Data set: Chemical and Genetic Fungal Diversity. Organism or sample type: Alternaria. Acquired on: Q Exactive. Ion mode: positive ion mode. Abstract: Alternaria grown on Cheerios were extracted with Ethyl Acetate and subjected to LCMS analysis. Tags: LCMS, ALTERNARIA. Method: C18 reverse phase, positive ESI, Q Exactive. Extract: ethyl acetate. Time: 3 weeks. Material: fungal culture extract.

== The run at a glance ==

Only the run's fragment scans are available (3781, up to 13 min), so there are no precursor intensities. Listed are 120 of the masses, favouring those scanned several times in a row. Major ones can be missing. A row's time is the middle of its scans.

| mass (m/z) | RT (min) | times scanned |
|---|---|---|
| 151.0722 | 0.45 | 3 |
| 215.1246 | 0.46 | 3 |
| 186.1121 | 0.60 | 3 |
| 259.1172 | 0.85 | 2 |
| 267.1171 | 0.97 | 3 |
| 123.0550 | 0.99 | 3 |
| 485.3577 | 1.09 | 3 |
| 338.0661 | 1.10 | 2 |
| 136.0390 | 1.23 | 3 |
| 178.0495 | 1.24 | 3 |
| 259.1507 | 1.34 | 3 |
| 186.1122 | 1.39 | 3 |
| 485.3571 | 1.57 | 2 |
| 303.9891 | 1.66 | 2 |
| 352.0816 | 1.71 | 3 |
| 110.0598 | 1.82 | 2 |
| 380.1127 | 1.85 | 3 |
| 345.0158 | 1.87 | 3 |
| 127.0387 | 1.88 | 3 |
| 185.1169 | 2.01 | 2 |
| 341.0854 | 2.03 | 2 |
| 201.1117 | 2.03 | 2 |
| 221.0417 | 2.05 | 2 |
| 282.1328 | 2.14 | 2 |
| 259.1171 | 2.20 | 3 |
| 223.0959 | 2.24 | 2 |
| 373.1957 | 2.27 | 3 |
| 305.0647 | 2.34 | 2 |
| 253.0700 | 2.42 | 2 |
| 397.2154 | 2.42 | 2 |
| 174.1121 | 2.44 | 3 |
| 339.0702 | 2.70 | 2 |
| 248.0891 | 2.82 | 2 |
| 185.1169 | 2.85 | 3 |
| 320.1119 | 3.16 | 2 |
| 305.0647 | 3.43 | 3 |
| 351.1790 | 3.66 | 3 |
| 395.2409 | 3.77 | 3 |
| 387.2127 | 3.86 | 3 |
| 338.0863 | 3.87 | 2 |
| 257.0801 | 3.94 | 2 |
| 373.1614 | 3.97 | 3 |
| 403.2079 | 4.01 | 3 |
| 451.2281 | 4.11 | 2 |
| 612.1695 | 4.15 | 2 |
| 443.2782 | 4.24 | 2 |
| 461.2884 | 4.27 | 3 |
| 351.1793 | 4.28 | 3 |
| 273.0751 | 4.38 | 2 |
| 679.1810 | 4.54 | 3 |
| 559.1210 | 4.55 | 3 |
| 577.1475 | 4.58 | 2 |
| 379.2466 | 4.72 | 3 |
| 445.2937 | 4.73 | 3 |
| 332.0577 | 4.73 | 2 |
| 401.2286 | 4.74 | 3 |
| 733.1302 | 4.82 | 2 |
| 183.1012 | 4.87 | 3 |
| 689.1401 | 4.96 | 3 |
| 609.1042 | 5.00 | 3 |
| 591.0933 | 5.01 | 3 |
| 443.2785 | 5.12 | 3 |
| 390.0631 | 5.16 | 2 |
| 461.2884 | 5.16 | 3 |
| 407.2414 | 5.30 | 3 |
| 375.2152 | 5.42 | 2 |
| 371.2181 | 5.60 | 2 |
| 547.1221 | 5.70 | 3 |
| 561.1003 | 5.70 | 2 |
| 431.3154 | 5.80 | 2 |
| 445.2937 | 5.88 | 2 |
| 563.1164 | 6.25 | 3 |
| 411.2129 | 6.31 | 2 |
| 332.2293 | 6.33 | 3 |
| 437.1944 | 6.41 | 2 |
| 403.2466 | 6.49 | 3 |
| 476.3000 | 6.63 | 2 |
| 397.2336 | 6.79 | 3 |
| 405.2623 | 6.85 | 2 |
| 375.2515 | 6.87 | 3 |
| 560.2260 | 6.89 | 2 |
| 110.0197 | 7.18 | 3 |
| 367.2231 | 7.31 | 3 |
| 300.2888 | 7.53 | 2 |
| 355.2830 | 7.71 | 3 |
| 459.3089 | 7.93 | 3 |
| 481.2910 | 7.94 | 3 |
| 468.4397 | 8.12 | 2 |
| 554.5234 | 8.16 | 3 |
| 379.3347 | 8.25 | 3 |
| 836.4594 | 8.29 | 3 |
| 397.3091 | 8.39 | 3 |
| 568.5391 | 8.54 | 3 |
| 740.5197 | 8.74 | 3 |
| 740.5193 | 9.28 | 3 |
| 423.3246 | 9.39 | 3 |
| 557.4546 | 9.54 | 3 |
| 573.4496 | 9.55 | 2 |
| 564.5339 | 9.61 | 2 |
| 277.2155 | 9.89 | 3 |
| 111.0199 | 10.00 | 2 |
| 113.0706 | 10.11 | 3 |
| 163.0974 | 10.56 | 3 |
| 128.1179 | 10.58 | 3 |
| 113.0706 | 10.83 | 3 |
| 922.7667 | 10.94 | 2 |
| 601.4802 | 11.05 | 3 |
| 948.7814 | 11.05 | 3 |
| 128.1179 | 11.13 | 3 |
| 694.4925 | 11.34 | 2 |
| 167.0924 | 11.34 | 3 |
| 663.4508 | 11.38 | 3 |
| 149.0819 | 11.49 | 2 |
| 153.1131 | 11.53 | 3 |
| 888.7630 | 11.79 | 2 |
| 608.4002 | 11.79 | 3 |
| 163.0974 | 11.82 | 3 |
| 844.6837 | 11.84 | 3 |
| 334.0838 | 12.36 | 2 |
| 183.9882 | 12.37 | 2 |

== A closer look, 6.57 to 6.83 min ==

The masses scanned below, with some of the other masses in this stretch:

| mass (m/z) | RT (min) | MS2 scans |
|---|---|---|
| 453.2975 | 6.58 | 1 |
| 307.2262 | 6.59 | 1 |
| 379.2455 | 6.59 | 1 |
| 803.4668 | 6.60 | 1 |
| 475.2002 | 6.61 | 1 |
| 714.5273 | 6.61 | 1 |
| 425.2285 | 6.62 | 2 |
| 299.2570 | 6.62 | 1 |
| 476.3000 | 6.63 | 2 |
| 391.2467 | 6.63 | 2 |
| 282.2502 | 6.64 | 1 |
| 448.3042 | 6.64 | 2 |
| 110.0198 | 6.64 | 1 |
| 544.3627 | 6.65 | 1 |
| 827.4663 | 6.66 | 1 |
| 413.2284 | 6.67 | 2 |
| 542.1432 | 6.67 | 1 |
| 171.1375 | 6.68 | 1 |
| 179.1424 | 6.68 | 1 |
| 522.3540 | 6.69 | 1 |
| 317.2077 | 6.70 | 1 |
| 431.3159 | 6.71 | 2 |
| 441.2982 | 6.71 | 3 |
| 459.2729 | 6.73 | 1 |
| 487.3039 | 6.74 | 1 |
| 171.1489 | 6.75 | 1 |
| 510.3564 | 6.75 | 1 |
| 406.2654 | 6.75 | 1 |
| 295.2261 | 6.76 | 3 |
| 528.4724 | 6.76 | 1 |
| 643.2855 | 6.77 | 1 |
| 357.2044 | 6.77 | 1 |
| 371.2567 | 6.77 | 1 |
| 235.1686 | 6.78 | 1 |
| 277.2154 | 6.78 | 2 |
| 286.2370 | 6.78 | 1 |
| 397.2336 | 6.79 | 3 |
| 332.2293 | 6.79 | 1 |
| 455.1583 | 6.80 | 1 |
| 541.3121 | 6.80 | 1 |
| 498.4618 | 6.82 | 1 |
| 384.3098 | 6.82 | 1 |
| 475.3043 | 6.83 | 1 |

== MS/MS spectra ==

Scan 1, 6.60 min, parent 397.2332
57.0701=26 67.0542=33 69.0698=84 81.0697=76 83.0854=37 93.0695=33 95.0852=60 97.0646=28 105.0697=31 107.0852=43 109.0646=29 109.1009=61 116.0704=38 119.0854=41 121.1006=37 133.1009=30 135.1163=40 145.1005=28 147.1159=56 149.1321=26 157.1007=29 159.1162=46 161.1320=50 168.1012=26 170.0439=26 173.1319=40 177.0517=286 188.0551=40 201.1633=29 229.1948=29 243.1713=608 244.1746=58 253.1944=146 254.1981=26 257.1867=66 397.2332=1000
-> Peaks explained: 243.1713 C15H24NaO+, 177.0517 C8H10NaO3+. Likely formula C23H34O4 ([M+Na]+, ion C23H34NaO4+). (p = 0.90)

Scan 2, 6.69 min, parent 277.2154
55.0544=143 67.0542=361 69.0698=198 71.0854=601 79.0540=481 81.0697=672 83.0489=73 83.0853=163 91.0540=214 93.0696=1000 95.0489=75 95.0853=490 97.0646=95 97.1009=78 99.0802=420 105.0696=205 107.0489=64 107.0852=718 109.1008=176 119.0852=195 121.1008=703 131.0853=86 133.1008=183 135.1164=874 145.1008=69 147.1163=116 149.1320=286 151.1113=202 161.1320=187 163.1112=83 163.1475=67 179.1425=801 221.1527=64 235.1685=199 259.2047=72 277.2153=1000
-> Composition C18H29O2+; not identified further. (p = 1.00)

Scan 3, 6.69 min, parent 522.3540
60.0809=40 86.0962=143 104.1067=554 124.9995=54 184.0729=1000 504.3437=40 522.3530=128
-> Assigned product ions: 184.0729 C5H15NO4P+, 124.9995 C2H6O4P+, 104.1067 C5H14NO+, 86.0962 C5H12N+. [M+H]+ of LPC 18:1, C26H52NO7P (rule-based lipid annotation).

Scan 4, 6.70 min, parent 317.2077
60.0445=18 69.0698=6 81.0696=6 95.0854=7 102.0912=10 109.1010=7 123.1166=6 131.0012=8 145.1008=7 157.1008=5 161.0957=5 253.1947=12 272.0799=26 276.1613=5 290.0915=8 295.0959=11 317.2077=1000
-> Ion formula probably C18H30NaO3+. A better scan would help confirm this.

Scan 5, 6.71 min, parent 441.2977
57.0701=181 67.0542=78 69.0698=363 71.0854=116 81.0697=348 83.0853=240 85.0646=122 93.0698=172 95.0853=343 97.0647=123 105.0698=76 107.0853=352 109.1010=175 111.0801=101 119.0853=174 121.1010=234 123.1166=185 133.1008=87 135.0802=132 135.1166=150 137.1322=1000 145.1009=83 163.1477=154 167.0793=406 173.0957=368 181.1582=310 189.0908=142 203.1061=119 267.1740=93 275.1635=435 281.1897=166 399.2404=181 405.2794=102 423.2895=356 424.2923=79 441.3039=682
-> Fragments with one fitting formula: 137.1322 C10H17+, 107.0853 C8H11+, 95.0853 C7H11+, 81.0697 C6H9+, 69.0698 C5H9+.

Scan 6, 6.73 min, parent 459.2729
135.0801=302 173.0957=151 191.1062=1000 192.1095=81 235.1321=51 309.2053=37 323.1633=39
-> Peaks explained: 235.1321 C14H19O3+, 191.1062 C12H15O2+, 173.0957 C12H13O+, 135.0801 C9H11O+. [M+H]+ of C27H38O6, probably CCCCOCCOCC(O)COc1ccc(C(C)(C)c2ccc(OCC3CO3)cc2)cc1. (p = 0.71).
Ranked candidates for C27H38O6 [M+H]+: CCCCOCCOCC(O)COc1ccc(C(C)(C)c2ccc(OCC3CO3)cc2)cc1 (0.71) | not listed (0.29)

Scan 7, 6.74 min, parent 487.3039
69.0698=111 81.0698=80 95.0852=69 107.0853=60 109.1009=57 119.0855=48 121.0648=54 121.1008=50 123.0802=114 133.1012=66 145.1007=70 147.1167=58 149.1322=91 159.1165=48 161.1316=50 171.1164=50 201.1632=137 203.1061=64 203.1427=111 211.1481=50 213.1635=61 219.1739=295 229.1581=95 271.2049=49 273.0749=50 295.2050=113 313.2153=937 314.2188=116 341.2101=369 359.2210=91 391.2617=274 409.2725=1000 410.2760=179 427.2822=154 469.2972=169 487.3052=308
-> Peaks explained: 409.2725 C27H37O3+, 313.2153 C21H29O2+. Composition C29H43O6+; not identified further. (p = 1.00)

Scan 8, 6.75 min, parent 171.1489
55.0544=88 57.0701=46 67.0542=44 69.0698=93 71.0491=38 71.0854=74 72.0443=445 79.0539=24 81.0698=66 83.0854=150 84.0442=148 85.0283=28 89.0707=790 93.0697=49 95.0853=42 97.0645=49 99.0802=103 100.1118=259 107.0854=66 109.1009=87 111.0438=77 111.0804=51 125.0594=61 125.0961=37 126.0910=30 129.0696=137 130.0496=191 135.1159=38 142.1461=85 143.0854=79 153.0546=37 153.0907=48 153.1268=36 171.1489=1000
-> Fragments: 100.1118 C6H14N+, 99.0802 C6H11O+, 89.0707 C3H9N2O+, 84.0442 C4H6NO+, 83.0854 C6H11+, 72.0443 C3H6NO+. Likely formula C9H18N2O ([M+H]+, ion C9H19N2O+). (p = 0.91).
Ranked candidates for C9H18N2O [M+H]+: 3-Cyclohexyl-1,1-dimethylurea, CN(C)C(=O)NC1CCCCC1 (0.14) | not listed (0.86)

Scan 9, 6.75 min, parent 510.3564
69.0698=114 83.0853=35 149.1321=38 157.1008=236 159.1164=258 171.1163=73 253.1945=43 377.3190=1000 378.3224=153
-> Assigned product ions: 377.3190 C28H41+, 159.1164 C12H15+, 157.1008 C12H13+. Ion formula probably C32H48NO4+. (p = 0.88)

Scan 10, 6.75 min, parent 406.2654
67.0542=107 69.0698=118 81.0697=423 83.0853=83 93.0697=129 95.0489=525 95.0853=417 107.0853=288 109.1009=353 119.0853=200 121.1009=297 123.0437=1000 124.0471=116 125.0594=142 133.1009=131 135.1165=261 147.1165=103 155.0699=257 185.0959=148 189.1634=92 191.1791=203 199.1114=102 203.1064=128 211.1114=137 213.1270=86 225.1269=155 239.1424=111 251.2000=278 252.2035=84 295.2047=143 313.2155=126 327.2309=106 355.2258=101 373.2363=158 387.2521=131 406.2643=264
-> Fragments with one fitting formula: 123.0437 C7H7O2+, 109.1009 C8H13+, 95.0853 C7H11+, 95.0489 C6H7O+, 81.0697 C6H9+.

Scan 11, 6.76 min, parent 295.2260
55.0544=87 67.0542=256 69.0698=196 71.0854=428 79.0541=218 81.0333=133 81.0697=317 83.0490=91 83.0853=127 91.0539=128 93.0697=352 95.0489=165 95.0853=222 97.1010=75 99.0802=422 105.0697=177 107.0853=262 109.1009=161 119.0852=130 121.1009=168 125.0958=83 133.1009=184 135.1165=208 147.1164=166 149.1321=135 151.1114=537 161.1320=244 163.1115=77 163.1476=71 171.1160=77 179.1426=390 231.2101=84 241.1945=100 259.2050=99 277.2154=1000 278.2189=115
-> Losses from the precursor: H2O to 277.2154. Peaks explained: 277.2154 C18H29O2+, 151.1114 C10H15O+, 71.0854 C5H11+. Tentatively the lipid FA 18:3;O (C18H30O3, [M+H]+). (p = 0.56)

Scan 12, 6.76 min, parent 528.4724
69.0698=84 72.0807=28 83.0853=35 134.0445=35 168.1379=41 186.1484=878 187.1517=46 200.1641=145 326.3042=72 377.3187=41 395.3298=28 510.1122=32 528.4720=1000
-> Assigned ions: 200.1641 C11H22NO2+, 186.1484 C10H20NO2+, 69.0698 C5H9+. Ion formula probably C30H62N3O4+. (p = 0.56)

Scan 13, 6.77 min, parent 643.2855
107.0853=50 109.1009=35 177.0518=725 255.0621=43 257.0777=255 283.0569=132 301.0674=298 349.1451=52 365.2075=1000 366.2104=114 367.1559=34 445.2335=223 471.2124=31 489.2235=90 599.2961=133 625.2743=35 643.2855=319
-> Losses from the precursor: CO2 to 599.2961.

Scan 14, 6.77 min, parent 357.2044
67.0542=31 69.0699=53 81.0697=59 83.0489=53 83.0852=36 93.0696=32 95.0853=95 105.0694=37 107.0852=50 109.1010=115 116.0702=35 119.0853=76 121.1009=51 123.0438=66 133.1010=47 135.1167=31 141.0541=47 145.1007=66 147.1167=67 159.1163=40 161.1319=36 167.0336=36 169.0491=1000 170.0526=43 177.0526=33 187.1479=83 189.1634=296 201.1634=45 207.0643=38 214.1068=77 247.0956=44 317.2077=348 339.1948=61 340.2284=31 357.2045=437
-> Assigned ions: 189.1634 C14H21+, 169.0491 C8H9O4+, 109.1010 C8H13+, 95.0853 C7H11+. Likely formula C22H28O4 ([M+H]+, ion C22H29O4+). (p = 0.71)

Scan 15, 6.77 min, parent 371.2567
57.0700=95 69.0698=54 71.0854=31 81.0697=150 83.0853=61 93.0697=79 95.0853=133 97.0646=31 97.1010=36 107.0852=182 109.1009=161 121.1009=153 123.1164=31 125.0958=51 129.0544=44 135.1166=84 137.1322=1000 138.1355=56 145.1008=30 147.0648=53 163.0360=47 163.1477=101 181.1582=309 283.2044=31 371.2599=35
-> Ion formula probably C24H35O3+. (p = 0.65)

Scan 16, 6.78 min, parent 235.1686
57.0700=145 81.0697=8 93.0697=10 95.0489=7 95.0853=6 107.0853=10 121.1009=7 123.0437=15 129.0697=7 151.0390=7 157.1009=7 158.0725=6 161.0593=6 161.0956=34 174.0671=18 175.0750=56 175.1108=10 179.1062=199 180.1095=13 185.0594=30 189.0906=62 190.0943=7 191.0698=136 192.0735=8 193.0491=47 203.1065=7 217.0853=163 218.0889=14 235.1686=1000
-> Losses from the precursor: C4H8 to 179.1062. Likely formula C15H22O2 ([M+H]+, ion C15H23O2+).

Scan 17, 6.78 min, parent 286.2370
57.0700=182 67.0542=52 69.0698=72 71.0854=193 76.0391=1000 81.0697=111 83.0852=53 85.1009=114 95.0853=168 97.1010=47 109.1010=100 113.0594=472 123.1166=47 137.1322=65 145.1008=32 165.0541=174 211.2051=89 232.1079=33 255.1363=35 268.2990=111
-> Assigned ions: 76.0391 C2H6NO2+, 71.0854 C5H11+. [M+H]+ of C16H31NO3. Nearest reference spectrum Gly-C14:0, CCCCCCCCCCCCCC(=O)NCC(=O)O; the fit is partial, so an isomer is as likely. Chain isomers are possible.

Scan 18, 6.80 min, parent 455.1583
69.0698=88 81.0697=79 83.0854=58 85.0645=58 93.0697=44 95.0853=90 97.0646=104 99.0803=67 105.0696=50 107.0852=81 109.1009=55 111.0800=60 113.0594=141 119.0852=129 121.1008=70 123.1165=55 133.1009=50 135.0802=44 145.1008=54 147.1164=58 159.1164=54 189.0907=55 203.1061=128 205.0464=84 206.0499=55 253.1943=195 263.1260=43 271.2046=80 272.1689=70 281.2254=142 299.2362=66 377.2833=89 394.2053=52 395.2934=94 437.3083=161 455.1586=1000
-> Likely formula C24H29ClO5 ([M+Na]+, ion C24H29ClNaO5+). A better scan would help confirm this. (p = 0.75)

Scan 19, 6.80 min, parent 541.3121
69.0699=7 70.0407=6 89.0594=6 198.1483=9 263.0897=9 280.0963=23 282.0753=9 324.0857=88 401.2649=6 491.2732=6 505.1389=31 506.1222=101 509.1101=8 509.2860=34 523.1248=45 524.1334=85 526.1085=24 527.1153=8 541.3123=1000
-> Losses from the precursor: CH4O to 509.2860. Composition C30H46NaO7+; not identified further. A better scan would help confirm this.

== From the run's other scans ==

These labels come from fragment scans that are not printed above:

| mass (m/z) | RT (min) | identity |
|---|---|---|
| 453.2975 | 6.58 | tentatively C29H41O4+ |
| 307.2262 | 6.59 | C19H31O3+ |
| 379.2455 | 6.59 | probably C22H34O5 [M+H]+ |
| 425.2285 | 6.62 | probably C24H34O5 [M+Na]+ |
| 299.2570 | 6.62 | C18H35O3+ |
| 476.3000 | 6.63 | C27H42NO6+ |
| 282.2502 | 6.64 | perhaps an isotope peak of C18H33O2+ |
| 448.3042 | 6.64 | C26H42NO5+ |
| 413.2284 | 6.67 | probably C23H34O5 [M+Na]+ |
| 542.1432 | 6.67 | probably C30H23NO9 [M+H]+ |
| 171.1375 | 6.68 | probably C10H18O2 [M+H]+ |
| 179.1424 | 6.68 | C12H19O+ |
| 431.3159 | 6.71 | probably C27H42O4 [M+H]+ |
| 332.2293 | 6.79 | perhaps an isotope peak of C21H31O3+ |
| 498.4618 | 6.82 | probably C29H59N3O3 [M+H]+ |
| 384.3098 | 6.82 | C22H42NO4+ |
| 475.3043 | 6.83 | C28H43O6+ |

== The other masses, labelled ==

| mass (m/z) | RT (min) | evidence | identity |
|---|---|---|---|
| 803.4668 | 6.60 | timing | probably [2M+Na]+ of the molecule that gives 413.2284 (C23H34O5) |
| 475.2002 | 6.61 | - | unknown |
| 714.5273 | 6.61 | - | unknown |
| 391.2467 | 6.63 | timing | probably [M+H]+ of the molecule that gives 413.2284 (C23H34O5) |
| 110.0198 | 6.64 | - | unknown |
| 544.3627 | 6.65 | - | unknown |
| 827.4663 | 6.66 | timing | probably [2M+Na]+ of the molecule that gives 425.2285 (C24H34O5) |
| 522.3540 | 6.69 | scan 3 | LPC 18:1, C26H52NO7P [M+H]+ |
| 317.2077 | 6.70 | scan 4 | tentatively C18H30NaO3+ |
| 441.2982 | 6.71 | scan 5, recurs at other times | unknown (perhaps background, or a peak's tail) |
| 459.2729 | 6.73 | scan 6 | likely CCCCOCCOCC(O)COc1ccc(C(C)(C)c2ccc(OCC3CO3)cc2)cc1, C27H38O6 [M+H]+, usually a lab contaminant |
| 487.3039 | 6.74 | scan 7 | C29H43O6+ |
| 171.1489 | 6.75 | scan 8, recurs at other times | probably C9H18N2O [M+H]+ (perhaps background, or a peak's tail) |
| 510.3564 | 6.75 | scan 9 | tentatively C32H48NO4+ |
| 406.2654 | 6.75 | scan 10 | unknown |
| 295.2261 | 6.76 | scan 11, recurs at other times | tentatively FA 18:3;O, C18H30O3 [M+H]+ (perhaps background, or a peak's tail) |
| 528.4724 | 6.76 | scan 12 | tentatively C30H62N3O4+ |
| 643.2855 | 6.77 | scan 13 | unknown |
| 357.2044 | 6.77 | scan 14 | probably C22H28O4 [M+H]+ |
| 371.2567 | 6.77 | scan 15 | tentatively C24H35O3+ |
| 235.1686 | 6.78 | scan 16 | probably C15H22O2 [M+H]+ |
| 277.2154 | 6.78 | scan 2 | C18H29O2+ |
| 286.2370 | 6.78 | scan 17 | tentatively Gly-C14:0 or an isomer, C16H31NO3 [M+H]+ |
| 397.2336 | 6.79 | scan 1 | probably C23H34O4 [M+Na]+ |
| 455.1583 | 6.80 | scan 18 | probably C24H29ClO5 [M+Na]+ |
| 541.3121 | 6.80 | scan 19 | probably C30H46NaO7+ |

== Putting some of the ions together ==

- At 6.62 min, 2 masses probably come from one molecule, C24H34O5: 425.2285 [M+Na]+ and 827.4663 [2M+Na]+.
- At 6.67 min, 3 masses probably come from one molecule, C23H34O5: 413.2284 [M+Na]+, 391.2467 [M+H]+ and 803.4668 [2M+Na]+.